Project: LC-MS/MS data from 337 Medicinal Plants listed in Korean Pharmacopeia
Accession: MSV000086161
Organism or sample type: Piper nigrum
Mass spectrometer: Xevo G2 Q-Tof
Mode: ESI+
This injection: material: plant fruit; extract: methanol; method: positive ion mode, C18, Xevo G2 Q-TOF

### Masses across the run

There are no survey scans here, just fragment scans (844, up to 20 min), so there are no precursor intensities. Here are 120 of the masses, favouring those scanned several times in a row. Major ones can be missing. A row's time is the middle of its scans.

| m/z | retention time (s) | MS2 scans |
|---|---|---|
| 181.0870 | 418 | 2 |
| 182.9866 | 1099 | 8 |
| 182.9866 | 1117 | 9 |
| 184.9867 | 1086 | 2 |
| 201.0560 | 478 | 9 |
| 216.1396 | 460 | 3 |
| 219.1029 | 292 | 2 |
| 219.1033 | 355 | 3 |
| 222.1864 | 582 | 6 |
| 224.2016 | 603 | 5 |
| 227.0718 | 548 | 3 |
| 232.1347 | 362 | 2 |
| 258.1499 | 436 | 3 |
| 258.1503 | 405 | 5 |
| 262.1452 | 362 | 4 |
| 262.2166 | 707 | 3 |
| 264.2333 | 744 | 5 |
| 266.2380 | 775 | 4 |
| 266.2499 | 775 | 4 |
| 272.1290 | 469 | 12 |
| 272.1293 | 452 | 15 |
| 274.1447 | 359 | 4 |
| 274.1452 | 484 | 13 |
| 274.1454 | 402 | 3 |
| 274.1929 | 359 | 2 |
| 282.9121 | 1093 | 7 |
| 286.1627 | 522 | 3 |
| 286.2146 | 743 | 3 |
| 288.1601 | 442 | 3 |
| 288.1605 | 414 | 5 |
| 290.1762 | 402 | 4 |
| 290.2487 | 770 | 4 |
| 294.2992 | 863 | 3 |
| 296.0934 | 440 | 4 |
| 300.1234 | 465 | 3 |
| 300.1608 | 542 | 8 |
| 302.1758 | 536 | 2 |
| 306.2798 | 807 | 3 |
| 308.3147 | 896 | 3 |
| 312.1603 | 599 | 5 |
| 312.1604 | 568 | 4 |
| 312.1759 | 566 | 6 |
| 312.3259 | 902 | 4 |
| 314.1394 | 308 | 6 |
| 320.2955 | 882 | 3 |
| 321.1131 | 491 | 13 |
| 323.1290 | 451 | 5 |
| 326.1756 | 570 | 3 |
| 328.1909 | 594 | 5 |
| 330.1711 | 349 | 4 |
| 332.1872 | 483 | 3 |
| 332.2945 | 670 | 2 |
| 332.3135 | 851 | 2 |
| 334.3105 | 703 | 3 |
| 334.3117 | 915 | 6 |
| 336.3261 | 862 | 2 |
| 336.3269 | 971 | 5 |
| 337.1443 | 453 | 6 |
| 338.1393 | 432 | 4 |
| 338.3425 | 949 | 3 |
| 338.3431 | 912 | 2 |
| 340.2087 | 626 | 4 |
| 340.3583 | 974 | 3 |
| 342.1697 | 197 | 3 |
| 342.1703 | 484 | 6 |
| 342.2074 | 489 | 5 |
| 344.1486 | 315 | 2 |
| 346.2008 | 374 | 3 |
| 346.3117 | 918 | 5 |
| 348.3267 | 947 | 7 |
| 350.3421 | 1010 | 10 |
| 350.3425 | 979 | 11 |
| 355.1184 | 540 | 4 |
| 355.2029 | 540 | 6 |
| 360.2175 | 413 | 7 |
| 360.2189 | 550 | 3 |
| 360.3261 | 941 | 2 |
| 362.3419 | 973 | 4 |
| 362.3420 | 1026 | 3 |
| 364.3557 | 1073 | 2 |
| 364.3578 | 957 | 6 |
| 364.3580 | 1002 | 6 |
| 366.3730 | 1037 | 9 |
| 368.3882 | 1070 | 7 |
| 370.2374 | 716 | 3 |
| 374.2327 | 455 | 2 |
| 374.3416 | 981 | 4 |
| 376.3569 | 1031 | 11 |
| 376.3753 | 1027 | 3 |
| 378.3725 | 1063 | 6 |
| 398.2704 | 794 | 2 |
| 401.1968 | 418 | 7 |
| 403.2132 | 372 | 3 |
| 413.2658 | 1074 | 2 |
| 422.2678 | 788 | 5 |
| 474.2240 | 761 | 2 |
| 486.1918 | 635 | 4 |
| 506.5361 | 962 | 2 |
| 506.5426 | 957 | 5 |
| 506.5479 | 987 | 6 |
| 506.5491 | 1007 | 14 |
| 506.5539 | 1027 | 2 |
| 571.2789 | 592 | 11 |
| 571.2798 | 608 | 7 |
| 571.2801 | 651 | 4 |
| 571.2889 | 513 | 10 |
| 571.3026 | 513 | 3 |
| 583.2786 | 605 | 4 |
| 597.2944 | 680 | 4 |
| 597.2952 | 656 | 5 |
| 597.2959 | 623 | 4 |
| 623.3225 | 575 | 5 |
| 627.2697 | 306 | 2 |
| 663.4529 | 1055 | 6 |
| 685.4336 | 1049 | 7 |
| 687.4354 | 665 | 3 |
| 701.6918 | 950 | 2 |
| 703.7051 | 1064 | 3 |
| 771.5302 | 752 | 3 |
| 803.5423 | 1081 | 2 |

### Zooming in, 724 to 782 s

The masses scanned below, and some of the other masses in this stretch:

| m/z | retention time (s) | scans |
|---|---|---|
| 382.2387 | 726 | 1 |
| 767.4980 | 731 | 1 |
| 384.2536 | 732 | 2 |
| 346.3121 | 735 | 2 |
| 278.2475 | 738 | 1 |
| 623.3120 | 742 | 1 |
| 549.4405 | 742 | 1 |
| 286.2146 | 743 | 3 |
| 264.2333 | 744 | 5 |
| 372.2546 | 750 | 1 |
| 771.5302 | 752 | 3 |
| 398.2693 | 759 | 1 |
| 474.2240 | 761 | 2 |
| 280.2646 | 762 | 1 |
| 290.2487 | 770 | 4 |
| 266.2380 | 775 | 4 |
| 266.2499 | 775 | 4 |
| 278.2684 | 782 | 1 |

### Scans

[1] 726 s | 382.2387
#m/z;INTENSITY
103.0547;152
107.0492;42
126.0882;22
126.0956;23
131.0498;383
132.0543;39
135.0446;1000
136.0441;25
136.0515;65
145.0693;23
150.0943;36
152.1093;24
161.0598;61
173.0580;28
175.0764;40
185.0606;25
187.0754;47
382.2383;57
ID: Ion formula C24H32NO3+; adduct and structure open. Confidence 1.00. Likely class: Benzodioxoles.
Annotated peaks:
382.2383: C24H32NO3+ (precursor)
187.0754: C12H11O2+ (C12H21NO lost)
175.0764: C11H11O2+
161.0598: C10H9O2+
135.0446: C8H7O2+
131.0498: C9H7O+
107.0492: C7H7O+
103.0547: C8H7+

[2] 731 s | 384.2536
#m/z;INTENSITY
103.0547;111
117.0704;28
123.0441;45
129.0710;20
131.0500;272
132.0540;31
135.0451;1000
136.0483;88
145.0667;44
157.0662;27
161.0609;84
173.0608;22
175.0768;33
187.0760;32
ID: [M+H]+ of guineensine (C24H33NO3); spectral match. CC(C)CNC(=O)C=CC=CCCCCCCC=Cc1ccc2c(c1)OCO2 The spectrum does not place double bonds or branches.
Annotated peaks:
187.0760: C12H11O2+ (C12H23NO lost)
175.0768: C11H11O2+
173.0608: C11H9O2+
161.0609: C10H9O2+
157.0662: C11H9O+
145.0667: C10H9O+
135.0451: C8H7O2+
131.0500: C9H7O+
129.0710: C10H9+
123.0441: C7H7O2+
117.0704: C9H9+
103.0547: C8H7+

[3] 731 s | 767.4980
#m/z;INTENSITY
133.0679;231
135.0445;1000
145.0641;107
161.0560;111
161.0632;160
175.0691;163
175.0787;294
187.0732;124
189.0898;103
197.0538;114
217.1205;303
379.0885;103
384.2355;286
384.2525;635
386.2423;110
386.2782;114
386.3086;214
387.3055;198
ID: Comes out with scan 2, and the two masses fit one molecule, C24H33NO3, as [M+H]+ there and [2M+H]+ here. Tentatively guineensine, CC(C)CNC(=O)C=CC=CCCCCCCC=Cc1ccc2c(c1)OCO2 or a related isomer (C24H33NO3, [2M+H]+). This ion alone may not settle the call. Confidence 0.58.
Annotated peaks:
386.3086: C25H40NO2+
384.2355: C27H30NO+
217.1205: C9H17N2O4+
189.0898: C7H13N2O4+
187.0732: C7H11N2O4+
161.0560: C5H9N2O4+
135.0445: C8H7O2+

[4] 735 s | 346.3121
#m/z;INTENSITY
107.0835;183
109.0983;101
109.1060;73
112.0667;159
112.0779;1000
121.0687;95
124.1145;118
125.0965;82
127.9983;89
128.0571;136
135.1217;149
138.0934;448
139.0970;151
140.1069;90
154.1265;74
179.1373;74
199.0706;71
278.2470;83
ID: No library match. Tentative formulas, best first: C23H40NO+ 0.24. Low-mass fragments fit 138.0934 C8H12NO+, 112.0779 C6H10NO+.

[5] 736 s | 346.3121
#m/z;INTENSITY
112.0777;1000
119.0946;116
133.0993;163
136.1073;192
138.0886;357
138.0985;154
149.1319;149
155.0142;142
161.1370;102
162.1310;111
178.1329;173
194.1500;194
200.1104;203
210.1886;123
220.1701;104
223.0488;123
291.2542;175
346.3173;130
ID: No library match. Formula: undetermined. Low-mass fragments fit 112.0777 C6H10NO+.

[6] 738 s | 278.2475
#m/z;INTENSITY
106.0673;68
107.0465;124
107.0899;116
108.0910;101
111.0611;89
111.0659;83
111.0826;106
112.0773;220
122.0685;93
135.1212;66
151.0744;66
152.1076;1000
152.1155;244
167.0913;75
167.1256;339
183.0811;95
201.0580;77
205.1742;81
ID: Best ion formula, uncertain: C18H32NO+. Confidence 0.60.
Annotated peaks:
152.1076: C9H14NO+ (C9H18 lost)
112.0773: C6H10NO+ (C12H22 lost)
111.0826: C7H11O+ (C11H21N lost)

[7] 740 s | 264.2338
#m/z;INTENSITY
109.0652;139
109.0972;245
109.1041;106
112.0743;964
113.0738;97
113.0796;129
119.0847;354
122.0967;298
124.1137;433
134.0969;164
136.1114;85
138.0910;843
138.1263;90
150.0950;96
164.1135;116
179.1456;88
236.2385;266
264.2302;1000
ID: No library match. Formula: undetermined. Mass differences fit CO to 236.2385. Low-mass fragments fit 124.1137 C8H14N+.

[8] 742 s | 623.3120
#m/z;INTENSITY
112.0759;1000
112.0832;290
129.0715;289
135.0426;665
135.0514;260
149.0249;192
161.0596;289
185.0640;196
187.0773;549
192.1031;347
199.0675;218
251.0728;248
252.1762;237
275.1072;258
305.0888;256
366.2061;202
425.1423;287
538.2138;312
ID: Best ion formula, uncertain: C38H43N2O6+. Confidence 0.58.
Structure candidates for C38H42N2O6 [M+H]+, most likely first:
O=C(C1C(C=CC=Cc2ccc3c(c2)OCO3)C(C=CC=Cc2ccc3c(c2)OCO3)C1C(=O)N1CCCCC1)N1CCCCC1 0.10
something else 0.90
Annotated peaks:
425.1423: C27H21O5+ (C11H22N2O lost)
275.1072: C19H15O2+
252.1762: C18H22N+
251.0728: C16H11O3+
192.1031: C11H14NO2+
187.0773: C12H11O2+
161.0596: C10H9O2+
149.0249: C8H5O3+
129.0715: C10H9+
112.0759: C6H10NO+

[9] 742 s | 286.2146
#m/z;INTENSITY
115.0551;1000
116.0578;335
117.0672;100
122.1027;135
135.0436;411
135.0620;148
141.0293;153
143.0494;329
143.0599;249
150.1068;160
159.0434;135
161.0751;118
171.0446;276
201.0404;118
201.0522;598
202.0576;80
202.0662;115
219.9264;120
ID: Ion formula C17H29NNaO+; adduct and structure open. This ion alone may not settle the call. Some main peaks are unassigned, so the spectrum may be mixed.

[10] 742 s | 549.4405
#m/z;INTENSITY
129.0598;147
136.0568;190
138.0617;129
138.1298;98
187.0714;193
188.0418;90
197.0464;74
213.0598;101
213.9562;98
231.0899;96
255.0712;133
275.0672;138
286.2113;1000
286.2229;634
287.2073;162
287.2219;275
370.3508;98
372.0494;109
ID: Ion formula C34H58N2NaO2+; adduct and structure open. This ion alone may not settle the call.

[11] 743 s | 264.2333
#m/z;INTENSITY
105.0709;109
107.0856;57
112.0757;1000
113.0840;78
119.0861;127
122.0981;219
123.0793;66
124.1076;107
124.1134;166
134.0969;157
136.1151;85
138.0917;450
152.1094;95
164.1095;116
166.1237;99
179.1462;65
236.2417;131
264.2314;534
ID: A weak lead: FA 12:2 amide of piperidine, C17H29NO, [M+H]+. Confidence 0.56.
Annotated peaks:
264.2314: C17H30NO+ (precursor)
166.1237: C10H16NO+ (C7H14 lost)
164.1095: C10H14NO+ (C7H16 lost)
152.1094: C9H14NO+ (C8H16 lost)
138.0917: C8H12NO+ (C9H18 lost)
134.0969: C9H12N+ (C8H18O lost)
124.1134: C8H14N+ (C9H16O lost)
122.0981: C8H12N+ (C9H18O lost)
119.0861: C9H11+ (C8H19NO lost)
112.0757: C6H10NO+ (C11H20 lost)
107.0856: C8H11+ (C9H19NO lost)
105.0709: C8H9+ (C9H21NO lost)

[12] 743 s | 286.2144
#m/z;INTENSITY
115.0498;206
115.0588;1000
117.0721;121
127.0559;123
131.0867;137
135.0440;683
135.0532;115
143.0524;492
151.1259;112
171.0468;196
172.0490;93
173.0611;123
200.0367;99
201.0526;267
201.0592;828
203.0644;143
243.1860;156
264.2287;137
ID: Comes out with scan 11, and together they fit one molecule, C17H29NO, as [M+H]+ there and [M+Na]+ here. The ion is then C17H29NNaO+.

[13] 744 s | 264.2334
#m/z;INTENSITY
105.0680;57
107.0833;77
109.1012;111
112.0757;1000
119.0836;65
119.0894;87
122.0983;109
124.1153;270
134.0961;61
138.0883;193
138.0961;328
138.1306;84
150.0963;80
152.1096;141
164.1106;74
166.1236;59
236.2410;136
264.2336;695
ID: Best ion formula, uncertain: C17H30NO+. A better scan would help confirm this. Confidence 0.70.
Annotated peaks:
264.2336: C17H30NO+ (precursor)
236.2410: C16H30N+ (CO lost)
166.1236: C10H16NO+ (C7H14 lost)
134.0961: C9H12N+ (C8H18O lost)
122.0983: C8H12N+ (C9H18O lost)
112.0757: C6H10NO+ (C11H20 lost)
109.1012: C8H13+ (C9H17NO lost)

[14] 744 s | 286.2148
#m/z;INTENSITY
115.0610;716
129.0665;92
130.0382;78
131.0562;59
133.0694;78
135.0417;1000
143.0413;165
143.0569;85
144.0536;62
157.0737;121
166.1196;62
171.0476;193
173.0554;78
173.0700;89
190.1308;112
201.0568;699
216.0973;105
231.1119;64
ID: Elutes with scan 11, and the two masses fit one molecule, C17H29NO, as [M+H]+ there and [M+Na]+ here. The ion is then C17H29NNaO+.

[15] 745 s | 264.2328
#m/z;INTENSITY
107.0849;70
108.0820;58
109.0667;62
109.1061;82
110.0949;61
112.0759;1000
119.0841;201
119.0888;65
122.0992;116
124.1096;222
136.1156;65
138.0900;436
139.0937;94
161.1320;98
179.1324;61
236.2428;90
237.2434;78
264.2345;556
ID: Best ion formula, uncertain: C17H30NO+. Confidence 0.72.
Structure candidates for C17H29NO [M+H]+, most likely first:
Victoxinine, C=C1C2CN(CCO)CC3C2C(C(C)C)CCC13C 0.09
CC(C)C1CCC2=CC(=NO)CCC2(C)C1C(C)C 0.03
something else 0.88
Annotated peaks:
264.2345: C17H30NO+ (precursor)
112.0759: C6H10NO+ (C11H20 lost)
109.0667: C7H9O+ (C10H21N lost)
108.0820: C7H10N+ (C10H20O lost)
107.0849: C8H11+ (C9H19NO lost)

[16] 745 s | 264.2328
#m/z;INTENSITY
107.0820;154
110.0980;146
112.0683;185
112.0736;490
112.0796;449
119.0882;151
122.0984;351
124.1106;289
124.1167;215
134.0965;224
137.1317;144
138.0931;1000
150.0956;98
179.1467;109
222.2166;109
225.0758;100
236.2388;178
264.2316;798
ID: Best ion formula, uncertain: C17H30NO+.

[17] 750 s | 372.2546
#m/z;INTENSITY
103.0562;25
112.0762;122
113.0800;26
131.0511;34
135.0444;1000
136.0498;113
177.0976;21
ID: C23H34NO3+; most likely C23H33NO3 as [M+H]+. No structure assigned. Confidence 0.97.
Structure candidates for C23H33NO3 [M+H]+, most likely first:
11-(1,3-benzodioxol-5-yl)-1-piperidin-1-ylundec-10-en-1-one, O=C(CCCCCCCCC=Cc1ccc2c(c1)OCO2)N1CCCCC1 (in silico) 0.22
something else 0.78
Annotated peaks:
135.0444: C8H7O2+
112.0762: C6H10NO+

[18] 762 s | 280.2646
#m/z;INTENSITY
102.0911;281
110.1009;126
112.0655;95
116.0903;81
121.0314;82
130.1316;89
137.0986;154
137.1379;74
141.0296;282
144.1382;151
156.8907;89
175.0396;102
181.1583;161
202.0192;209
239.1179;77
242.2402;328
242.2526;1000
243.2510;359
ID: Best ion formula, uncertain: C18H34NO+. Some main peaks are unassigned, so the spectrum may be mixed.

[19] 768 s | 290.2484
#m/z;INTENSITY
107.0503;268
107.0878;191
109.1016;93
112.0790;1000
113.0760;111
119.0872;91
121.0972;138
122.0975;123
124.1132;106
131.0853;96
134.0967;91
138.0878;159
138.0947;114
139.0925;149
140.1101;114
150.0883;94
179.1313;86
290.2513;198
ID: Best ion formula, uncertain: C19H32NO+. Some main peaks are unassigned, so the spectrum may be mixed.

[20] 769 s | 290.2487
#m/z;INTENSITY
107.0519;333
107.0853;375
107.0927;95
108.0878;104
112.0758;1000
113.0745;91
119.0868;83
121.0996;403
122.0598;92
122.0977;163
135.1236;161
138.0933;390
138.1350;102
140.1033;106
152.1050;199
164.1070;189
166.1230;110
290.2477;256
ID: Best ion formula, uncertain: C19H32NO+. A better scan would help confirm this. Confidence 0.81.
Annotated peaks:
290.2477: C19H32NO+ (precursor)
166.1230: C10H16NO+ (C9H16 lost)
164.1070: C10H14NO+ (C9H18 lost)
138.0933: C8H12NO+ (C11H20 lost)
122.0977: C8H12N+ (C11H20O lost)
122.0598: C7H8NO+ (C12H24 lost)
119.0868: C9H11+ (C10H21NO lost)
112.0758: C6H10NO+ (C13H22 lost)
107.0853: C8H11+ (C11H21NO lost)

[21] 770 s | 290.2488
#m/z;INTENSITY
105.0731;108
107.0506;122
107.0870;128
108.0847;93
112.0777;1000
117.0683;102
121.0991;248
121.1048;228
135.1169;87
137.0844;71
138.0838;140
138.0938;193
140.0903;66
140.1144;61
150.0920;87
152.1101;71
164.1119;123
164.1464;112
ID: Best ion formula, uncertain: C19H32NO+. Some main peaks are unassigned, so the spectrum may be mixed.

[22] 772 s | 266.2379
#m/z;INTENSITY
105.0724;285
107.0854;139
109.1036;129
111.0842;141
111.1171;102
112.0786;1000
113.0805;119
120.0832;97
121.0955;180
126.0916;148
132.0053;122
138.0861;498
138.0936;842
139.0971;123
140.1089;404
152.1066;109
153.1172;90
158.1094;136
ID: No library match. Formula: undetermined.

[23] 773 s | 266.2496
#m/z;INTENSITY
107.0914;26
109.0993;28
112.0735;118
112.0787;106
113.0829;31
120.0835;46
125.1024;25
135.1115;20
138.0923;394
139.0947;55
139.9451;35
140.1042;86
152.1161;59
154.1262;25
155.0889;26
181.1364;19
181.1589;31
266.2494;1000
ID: Best ion formula, uncertain: C17H32NO+.

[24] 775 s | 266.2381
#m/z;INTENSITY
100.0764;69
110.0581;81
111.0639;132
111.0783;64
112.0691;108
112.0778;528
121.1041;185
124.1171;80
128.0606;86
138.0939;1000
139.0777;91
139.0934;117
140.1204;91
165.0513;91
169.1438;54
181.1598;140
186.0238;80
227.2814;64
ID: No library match. Formula: undetermined.

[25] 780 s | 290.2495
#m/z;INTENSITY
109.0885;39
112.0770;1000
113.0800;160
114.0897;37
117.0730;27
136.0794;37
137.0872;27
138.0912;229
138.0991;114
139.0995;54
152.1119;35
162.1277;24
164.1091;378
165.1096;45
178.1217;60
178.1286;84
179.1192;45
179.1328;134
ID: A weak lead: FA 14:3 amide of piperidine, C19H31NO, [M+H]+. Confidence 0.51.
Annotated peaks:
164.1091: C10H14NO+ (C9H18 lost)
138.0912: C8H12NO+ (C11H20 lost)
112.0770: C6H10NO+ (C13H22 lost)

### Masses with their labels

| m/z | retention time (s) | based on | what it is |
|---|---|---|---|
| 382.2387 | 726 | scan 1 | C24H32NO3+ |
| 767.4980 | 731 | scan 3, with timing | probably [2M+H]+ of the molecule that gives 384.2536 (putatively guineensine or an isomer) |
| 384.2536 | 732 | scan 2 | putatively guineensine or an isomer, C24H33NO3 [M+H]+ |
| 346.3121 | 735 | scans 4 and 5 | unknown |
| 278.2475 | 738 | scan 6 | tentatively C18H32NO+ |
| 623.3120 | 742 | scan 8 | tentatively C38H43N2O6+ |
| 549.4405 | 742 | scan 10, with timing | probably [2M+Na]+ of the molecule that gives 264.2333 (tentatively FA 12:2 amide of piperidine) |
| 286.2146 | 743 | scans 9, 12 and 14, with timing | probably [M+Na]+ of the molecule that gives 264.2333 (tentatively FA 12:2 amide of piperidine) |
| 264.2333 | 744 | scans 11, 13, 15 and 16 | tentatively FA 12:2 amide of piperidine, C17H29NO [M+H]+ |
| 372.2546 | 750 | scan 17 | probably C23H33NO3 [M+H]+ |
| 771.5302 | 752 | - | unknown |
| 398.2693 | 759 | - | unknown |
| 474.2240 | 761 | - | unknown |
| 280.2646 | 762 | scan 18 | tentatively C18H34NO+ (the spectrum may be mixed) |
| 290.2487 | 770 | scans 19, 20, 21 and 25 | tentatively FA 14:3 amide of piperidine, C19H31NO [M+H]+ |
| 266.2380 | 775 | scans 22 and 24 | unknown |
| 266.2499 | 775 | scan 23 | tentatively C17H32NO+ |
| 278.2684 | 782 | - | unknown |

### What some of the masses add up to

- At 732 s, 2 masses probably come from one molecule, putatively guineensine or an isomer (C24H33NO3): 384.2536 [M+H]+ and 767.4980 [2M+H]+.
- At 744 s, 3 masses probably come from one molecule, tentatively FA 12:2 amide of piperidine (C17H29NO): 264.2333 [M+H]+, 286.2146 [M+Na]+ and 549.4405 [2M+Na]+.